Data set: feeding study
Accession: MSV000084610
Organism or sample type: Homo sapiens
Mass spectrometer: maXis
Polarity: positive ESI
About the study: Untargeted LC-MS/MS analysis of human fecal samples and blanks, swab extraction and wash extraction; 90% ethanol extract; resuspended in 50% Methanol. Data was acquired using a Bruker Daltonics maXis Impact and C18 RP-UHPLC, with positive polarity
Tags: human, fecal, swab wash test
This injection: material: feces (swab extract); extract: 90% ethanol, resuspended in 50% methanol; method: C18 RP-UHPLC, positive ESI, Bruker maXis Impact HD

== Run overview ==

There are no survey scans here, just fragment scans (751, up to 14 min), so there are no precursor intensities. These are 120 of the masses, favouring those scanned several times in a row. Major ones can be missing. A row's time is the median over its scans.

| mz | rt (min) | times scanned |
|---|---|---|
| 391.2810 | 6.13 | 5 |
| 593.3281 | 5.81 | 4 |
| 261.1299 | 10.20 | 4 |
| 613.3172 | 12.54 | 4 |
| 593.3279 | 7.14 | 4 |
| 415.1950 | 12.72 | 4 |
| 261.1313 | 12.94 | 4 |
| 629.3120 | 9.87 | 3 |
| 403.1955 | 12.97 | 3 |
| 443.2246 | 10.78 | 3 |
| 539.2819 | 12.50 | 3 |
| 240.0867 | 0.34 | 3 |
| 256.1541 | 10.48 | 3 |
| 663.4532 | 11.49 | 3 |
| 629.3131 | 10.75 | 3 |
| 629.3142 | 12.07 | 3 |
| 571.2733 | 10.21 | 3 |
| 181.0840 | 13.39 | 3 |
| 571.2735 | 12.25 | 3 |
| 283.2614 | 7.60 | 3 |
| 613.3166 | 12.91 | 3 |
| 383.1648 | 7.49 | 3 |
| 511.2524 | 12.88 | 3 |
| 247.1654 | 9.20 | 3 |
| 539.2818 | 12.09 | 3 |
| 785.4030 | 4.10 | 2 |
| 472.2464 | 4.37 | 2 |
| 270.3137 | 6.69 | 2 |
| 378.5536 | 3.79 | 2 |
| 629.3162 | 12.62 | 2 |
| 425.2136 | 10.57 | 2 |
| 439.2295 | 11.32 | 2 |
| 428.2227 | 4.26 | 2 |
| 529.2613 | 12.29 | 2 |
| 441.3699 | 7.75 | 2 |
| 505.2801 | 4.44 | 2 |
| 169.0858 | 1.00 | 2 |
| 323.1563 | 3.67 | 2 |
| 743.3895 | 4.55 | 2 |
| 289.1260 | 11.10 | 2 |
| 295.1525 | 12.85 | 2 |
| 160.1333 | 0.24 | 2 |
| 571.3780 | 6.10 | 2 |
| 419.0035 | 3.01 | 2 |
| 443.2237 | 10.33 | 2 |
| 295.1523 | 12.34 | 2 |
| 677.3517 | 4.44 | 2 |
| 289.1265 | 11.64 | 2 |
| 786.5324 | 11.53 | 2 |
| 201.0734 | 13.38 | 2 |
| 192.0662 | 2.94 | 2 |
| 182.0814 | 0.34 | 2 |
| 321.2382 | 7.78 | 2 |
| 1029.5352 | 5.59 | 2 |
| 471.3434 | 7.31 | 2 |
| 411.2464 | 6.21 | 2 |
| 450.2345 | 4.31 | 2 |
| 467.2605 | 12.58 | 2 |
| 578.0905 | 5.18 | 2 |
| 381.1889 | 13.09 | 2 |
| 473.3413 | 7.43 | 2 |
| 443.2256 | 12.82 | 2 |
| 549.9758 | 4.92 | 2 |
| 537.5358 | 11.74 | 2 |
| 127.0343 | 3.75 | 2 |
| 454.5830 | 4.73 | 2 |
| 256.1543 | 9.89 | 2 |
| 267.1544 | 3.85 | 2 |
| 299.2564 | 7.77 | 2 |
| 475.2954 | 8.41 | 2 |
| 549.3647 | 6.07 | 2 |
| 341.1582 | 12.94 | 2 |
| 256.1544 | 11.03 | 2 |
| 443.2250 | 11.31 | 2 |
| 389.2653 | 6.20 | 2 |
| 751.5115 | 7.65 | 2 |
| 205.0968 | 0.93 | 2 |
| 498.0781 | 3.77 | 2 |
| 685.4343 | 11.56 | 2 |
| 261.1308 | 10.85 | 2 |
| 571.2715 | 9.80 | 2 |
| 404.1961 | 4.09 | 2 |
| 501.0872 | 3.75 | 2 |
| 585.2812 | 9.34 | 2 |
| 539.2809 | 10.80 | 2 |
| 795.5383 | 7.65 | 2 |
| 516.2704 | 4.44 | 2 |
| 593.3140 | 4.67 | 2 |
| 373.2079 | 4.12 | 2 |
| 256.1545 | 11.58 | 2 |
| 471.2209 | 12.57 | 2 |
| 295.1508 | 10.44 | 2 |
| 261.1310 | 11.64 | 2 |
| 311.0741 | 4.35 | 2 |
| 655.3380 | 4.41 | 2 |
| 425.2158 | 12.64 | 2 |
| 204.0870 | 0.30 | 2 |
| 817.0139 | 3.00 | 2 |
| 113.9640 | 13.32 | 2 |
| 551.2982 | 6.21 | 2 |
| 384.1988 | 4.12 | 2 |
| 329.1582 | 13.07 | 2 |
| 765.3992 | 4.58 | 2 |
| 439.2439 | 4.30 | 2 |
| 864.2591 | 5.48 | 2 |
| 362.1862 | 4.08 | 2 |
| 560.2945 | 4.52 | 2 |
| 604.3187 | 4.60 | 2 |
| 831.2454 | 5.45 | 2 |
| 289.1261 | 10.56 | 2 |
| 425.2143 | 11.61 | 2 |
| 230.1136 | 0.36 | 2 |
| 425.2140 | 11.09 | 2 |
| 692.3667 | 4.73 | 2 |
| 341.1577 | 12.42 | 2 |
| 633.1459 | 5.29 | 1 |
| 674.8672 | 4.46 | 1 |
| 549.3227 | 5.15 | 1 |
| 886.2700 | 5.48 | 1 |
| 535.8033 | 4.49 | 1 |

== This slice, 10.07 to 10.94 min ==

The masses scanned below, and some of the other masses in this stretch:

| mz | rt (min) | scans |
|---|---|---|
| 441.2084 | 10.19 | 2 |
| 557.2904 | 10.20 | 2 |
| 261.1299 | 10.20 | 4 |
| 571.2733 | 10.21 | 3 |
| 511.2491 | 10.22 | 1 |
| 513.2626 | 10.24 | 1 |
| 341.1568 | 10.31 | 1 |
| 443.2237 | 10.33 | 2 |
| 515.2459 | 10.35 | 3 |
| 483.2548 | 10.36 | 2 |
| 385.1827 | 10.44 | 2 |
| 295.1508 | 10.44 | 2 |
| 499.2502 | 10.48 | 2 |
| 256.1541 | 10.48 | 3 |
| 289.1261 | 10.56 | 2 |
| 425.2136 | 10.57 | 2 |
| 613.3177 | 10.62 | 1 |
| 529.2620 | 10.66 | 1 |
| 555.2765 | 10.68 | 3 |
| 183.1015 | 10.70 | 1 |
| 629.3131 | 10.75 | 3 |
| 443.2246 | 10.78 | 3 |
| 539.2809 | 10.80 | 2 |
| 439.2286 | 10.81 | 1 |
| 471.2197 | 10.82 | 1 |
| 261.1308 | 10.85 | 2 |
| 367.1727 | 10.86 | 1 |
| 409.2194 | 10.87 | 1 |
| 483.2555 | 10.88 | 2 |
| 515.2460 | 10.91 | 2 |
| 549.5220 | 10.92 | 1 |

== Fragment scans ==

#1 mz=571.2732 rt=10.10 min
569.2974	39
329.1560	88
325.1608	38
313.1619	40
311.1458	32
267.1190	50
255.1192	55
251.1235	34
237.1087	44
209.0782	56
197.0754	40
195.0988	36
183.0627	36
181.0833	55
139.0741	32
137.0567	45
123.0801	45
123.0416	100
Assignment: Small ions: 123.0801 C8H11O+.

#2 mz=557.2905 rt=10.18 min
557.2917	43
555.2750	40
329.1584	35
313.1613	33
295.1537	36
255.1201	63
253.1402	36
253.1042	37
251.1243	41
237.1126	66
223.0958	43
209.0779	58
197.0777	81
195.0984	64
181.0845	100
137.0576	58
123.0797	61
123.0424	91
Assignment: No annotation.

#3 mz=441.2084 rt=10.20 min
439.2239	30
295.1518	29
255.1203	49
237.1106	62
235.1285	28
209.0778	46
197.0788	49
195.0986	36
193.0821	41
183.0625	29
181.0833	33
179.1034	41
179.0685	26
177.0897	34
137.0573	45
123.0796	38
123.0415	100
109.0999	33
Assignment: Tentative composition C20H34NaO9+. This scan alone may not settle the call. (p = 0.66).
Peak formulas, by exact mass: 109.0999 = C8H13+; 123.0796 = C8H11O+; 137.0573 = C6H10NaO2+; 177.0897 = C11H13O2+; 179.0685 = C10H11O3+; 179.1034 = C9H16NaO2+; 181.0833 = C8H14NaO3+; 183.0625 = C7H12NaO4+; 193.0821 = C9H14NaO3+; 195.0986 = C9H16NaO3+; 197.0788 = C10H13O4+; 209.0778 = C9H14NaO4+; 235.1285 = C12H20NaO3+; 237.1106 = C13H17O4+; 295.1518 = C16H23O5+

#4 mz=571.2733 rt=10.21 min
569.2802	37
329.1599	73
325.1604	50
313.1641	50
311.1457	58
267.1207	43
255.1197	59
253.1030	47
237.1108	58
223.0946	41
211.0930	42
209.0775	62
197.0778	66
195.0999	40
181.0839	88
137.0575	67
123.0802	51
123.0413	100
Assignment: Small ions: 123.0802 C8H11O+.

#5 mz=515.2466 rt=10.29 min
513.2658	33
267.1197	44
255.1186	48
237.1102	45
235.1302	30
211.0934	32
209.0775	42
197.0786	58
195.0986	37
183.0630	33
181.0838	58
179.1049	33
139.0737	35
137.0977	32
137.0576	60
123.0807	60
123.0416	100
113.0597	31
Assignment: Small ions: 123.0807 C8H11O+, 113.0597 C6H9O2+.

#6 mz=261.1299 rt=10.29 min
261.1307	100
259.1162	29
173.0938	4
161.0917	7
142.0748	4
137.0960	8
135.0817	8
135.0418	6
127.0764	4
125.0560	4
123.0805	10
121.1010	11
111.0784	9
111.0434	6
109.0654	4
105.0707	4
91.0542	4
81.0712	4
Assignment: Small ions: 137.0960 C9H13O+, 123.0805 C8H11O+, 121.1010 C9H13+, 91.0542 C7H7+. Candidate ion formulas, none certain: C12H21O6+ 0.15.

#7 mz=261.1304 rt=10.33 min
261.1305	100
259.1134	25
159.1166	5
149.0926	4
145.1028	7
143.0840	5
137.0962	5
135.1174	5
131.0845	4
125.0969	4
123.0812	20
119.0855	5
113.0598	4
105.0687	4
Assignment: Small ions: 159.1166 C12H15+, 143.0840 C11H11+, 137.0962 C9H13O+, 131.0845 C10H11+, 119.0855 C9H11+, 105.0687 C8H9+.

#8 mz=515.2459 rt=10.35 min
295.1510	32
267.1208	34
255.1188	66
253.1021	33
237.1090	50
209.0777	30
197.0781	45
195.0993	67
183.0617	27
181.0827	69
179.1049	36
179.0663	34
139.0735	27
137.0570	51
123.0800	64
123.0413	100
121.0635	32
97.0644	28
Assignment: Small ions: 123.0800 C8H11O+.

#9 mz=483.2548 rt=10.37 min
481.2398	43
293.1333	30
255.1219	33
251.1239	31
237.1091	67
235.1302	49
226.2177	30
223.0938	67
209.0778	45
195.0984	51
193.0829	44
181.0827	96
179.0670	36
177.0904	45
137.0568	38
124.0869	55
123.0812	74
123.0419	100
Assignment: Unassigned.

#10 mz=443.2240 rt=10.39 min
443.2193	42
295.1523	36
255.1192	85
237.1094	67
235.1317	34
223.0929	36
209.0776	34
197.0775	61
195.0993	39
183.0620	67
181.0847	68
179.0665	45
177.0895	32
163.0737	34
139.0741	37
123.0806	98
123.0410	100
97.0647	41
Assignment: Likely formula C20H36O9 ([M+Na]+, ion C20H36NaO9+). (p = 0.70).
Peak formulas, by exact mass: 97.0647 = C6H9O+; 123.0806 = C8H11O+; 139.0741 = C8H11O2+; 163.0737 = C10H11O2+; 177.0895 = C11H13O2+; 179.0665 = C8H12NaO3+; 181.0847 = C10H13O3+; 183.0620 = C7H12NaO4+; 195.0993 = C11H15O3+; 197.0775 = C8H14NaO4+; 209.0776 = C9H14NaO4+; 223.0929 = C10H16NaO4+; 235.1317 = C14H19O3+; 255.1192 = C11H20NaO5+; 443.2193 = precursor

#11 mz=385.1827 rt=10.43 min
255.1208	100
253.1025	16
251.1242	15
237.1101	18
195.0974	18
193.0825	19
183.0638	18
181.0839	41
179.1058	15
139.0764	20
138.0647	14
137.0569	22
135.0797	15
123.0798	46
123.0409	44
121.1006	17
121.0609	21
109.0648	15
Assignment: Small ions: 138.0647 C6H8N3O+, 121.1006 C9H13+, 109.0648 C7H9O+.

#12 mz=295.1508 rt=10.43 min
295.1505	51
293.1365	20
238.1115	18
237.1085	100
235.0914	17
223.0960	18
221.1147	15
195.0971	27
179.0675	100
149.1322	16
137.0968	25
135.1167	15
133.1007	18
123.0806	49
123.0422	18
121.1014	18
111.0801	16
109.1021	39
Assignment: Tentative composition C14H24NaO5+. This scan alone may not settle the call. (p = 0.68).
Peak formulas, by exact mass: 111.0801 = C7H11O+; 121.1014 = C9H13+; 123.0806 = C8H11O+; 133.1007 = C10H13+; 135.1167 = C10H15+; 149.1322 = C11H17+; 179.0675 = C8H12NaO3+; 195.0971 = C9H16NaO3+; 235.0914 = C11H16NaO4+ (C3H8O lost); 237.1085 = C11H18NaO4+ (C3H6O lost); 295.1505 = precursor

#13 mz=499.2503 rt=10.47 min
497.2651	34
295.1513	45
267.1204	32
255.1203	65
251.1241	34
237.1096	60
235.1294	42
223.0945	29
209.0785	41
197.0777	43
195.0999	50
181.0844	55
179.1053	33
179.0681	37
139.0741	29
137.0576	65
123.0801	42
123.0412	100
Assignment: Small ions: 123.0801 C8H11O+.

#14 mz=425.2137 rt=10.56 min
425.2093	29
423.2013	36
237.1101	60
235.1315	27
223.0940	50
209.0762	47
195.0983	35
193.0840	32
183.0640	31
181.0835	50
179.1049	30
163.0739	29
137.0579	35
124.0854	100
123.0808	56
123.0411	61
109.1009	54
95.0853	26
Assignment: Tentative composition C20H34NaO8+. This scan alone may not settle the call. (p = 0.64).
Peak formulas, by exact mass: 95.0853 = C7H11+; 109.1009 = C8H13+; 137.0579 = C8H9O2+; 163.0739 = C10H11O2+; 179.1049 = C11H15O2+; 181.0835 = C8H14NaO3+; 183.0640 = C9H11O4+; 193.0840 = C11H13O3+; 195.0983 = C9H16NaO3+; 209.0762 = C9H14NaO4+; 235.1315 = C14H19O3+; 237.1101 = C13H17O4+; 425.2093 = precursor

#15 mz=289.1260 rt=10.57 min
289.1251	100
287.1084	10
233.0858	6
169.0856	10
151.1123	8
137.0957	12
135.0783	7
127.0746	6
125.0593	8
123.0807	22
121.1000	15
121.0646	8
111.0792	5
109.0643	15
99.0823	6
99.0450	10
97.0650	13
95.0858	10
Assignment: Tentative composition C13H21O7+. (p = 0.54).
Peak formulas, by exact mass: 95.0858 = C7H11+; 97.0650 = C6H9O+; 109.0643 = C7H9O+; 111.0792 = C7H11O+; 121.0646 = C8H9O+; 121.1000 = C9H13+; 123.0807 = C8H11O+; 125.0593 = C7H9O2+; 127.0746 = C7H11O2+; 137.0957 = C9H13O+; 169.0856 = C9H13O3+; 289.1251 = precursor

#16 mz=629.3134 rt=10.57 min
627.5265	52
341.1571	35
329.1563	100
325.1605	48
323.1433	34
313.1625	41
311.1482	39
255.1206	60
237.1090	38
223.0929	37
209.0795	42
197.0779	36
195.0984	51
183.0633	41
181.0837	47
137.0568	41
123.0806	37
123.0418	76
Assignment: Small ions: 123.0806 C8H11O+.

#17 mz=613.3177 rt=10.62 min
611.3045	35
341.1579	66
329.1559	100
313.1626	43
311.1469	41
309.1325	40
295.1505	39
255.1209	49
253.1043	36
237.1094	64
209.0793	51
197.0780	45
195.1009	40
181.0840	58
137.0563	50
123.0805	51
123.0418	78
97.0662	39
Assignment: Small ions: 123.0805 C8H11O+.

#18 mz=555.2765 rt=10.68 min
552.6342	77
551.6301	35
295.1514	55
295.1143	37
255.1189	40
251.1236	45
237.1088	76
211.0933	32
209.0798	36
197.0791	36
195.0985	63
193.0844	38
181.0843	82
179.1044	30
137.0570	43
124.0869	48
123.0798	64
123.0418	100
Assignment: Unknown.

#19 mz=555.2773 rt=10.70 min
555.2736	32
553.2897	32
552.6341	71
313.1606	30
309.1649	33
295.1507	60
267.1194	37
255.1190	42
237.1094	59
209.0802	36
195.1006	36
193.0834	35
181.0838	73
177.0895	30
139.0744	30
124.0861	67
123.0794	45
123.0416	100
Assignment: No annotation.

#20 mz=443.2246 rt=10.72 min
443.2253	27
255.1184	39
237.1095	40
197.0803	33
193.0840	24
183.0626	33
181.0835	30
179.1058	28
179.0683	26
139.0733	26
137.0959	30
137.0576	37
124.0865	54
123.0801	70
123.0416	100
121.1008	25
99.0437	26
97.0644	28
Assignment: Small ions: 137.0959 C9H13O+, 123.0801 C8H11O+, 121.1008 C9H13+, 99.0437 C5H7O2+.

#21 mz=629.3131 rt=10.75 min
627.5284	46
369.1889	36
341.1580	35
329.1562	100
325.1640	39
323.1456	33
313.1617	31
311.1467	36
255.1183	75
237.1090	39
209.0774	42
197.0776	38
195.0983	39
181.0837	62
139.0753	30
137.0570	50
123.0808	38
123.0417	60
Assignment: Small ions: 139.0753 C8H11O2+.

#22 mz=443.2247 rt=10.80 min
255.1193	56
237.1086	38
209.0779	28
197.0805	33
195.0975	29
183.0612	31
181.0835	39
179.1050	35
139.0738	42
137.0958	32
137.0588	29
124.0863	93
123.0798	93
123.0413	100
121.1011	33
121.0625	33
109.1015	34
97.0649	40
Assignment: Tentative composition C22H35O9+. The call may need more than this one scan. (p = 0.57).
Peak formulas, by exact mass: 97.0649 = C6H9O+; 109.1015 = C8H13+; 121.1011 = C9H13+; 123.0798 = C8H11O+; 137.0588 = C8H9O2+; 137.0958 = C9H13O+; 139.0738 = C8H11O2+; 179.1050 = C11H15O2+; 197.0805 = C10H13O4+

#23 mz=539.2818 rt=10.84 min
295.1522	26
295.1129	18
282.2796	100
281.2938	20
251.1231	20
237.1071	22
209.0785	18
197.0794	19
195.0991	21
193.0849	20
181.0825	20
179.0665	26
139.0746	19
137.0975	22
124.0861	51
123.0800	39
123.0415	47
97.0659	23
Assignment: Small ions: 123.0800 C8H11O+.

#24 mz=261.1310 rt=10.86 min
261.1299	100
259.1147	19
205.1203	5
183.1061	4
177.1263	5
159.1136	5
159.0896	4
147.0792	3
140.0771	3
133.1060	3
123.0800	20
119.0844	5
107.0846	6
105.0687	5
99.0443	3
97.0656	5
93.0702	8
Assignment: Tentative composition C12H21O6+. This scan alone may not settle the call.

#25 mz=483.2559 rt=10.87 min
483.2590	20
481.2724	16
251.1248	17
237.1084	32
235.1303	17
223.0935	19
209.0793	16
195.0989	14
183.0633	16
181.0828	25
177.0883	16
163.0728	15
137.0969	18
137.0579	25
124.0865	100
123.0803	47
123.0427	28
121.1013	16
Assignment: Small ions: 123.0803 C8H11O+, 121.1013 C9H13+.

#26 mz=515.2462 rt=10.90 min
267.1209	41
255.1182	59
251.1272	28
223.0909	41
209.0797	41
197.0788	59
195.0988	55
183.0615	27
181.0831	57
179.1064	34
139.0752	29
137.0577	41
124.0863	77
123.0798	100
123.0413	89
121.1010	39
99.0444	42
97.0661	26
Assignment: Small ions: 121.1010 C9H13+, 99.0444 C5H7O2+.

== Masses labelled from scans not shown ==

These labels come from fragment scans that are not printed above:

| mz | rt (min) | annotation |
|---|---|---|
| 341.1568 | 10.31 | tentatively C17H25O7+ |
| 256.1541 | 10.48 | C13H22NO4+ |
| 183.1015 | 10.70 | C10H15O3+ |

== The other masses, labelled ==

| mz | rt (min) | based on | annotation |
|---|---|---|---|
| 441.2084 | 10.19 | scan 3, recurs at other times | tentatively C20H34NaO9+ (perhaps background, or a peak's tail) |
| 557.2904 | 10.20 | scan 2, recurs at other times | not assigned (perhaps background, or a peak's tail) |
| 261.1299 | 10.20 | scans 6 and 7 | not assigned |
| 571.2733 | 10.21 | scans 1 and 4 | not assigned |
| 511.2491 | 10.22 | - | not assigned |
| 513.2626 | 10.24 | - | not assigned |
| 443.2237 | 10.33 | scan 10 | probably C20H36O9 [M+Na]+ |
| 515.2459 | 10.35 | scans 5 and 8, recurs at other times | not assigned (perhaps background, or a peak's tail) |
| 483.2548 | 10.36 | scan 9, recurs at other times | not assigned (perhaps background, or a peak's tail) |
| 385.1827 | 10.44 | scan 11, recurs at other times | not assigned (perhaps background, or a peak's tail) |
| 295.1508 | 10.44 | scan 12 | tentatively C14H24NaO5+ |
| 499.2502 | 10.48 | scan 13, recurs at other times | not assigned (perhaps background, or a peak's tail) |
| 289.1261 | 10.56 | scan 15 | tentatively C13H21O7+ |
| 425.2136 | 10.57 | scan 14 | tentatively C20H34NaO8+ |
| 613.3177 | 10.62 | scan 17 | not assigned |
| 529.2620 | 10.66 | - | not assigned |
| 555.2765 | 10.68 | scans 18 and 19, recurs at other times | not assigned (perhaps background, or a peak's tail) |
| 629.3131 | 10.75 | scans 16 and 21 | not assigned |
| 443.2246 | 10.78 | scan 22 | tentatively C22H35O9+ |
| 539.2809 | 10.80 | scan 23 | not assigned |
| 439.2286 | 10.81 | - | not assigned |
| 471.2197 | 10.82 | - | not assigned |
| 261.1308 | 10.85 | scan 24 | tentatively C12H21O6+ |
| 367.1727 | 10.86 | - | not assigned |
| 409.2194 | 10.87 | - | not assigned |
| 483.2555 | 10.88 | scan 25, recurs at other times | not assigned (perhaps background, or a peak's tail) |
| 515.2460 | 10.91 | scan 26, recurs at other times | not assigned (perhaps background, or a peak's tail) |
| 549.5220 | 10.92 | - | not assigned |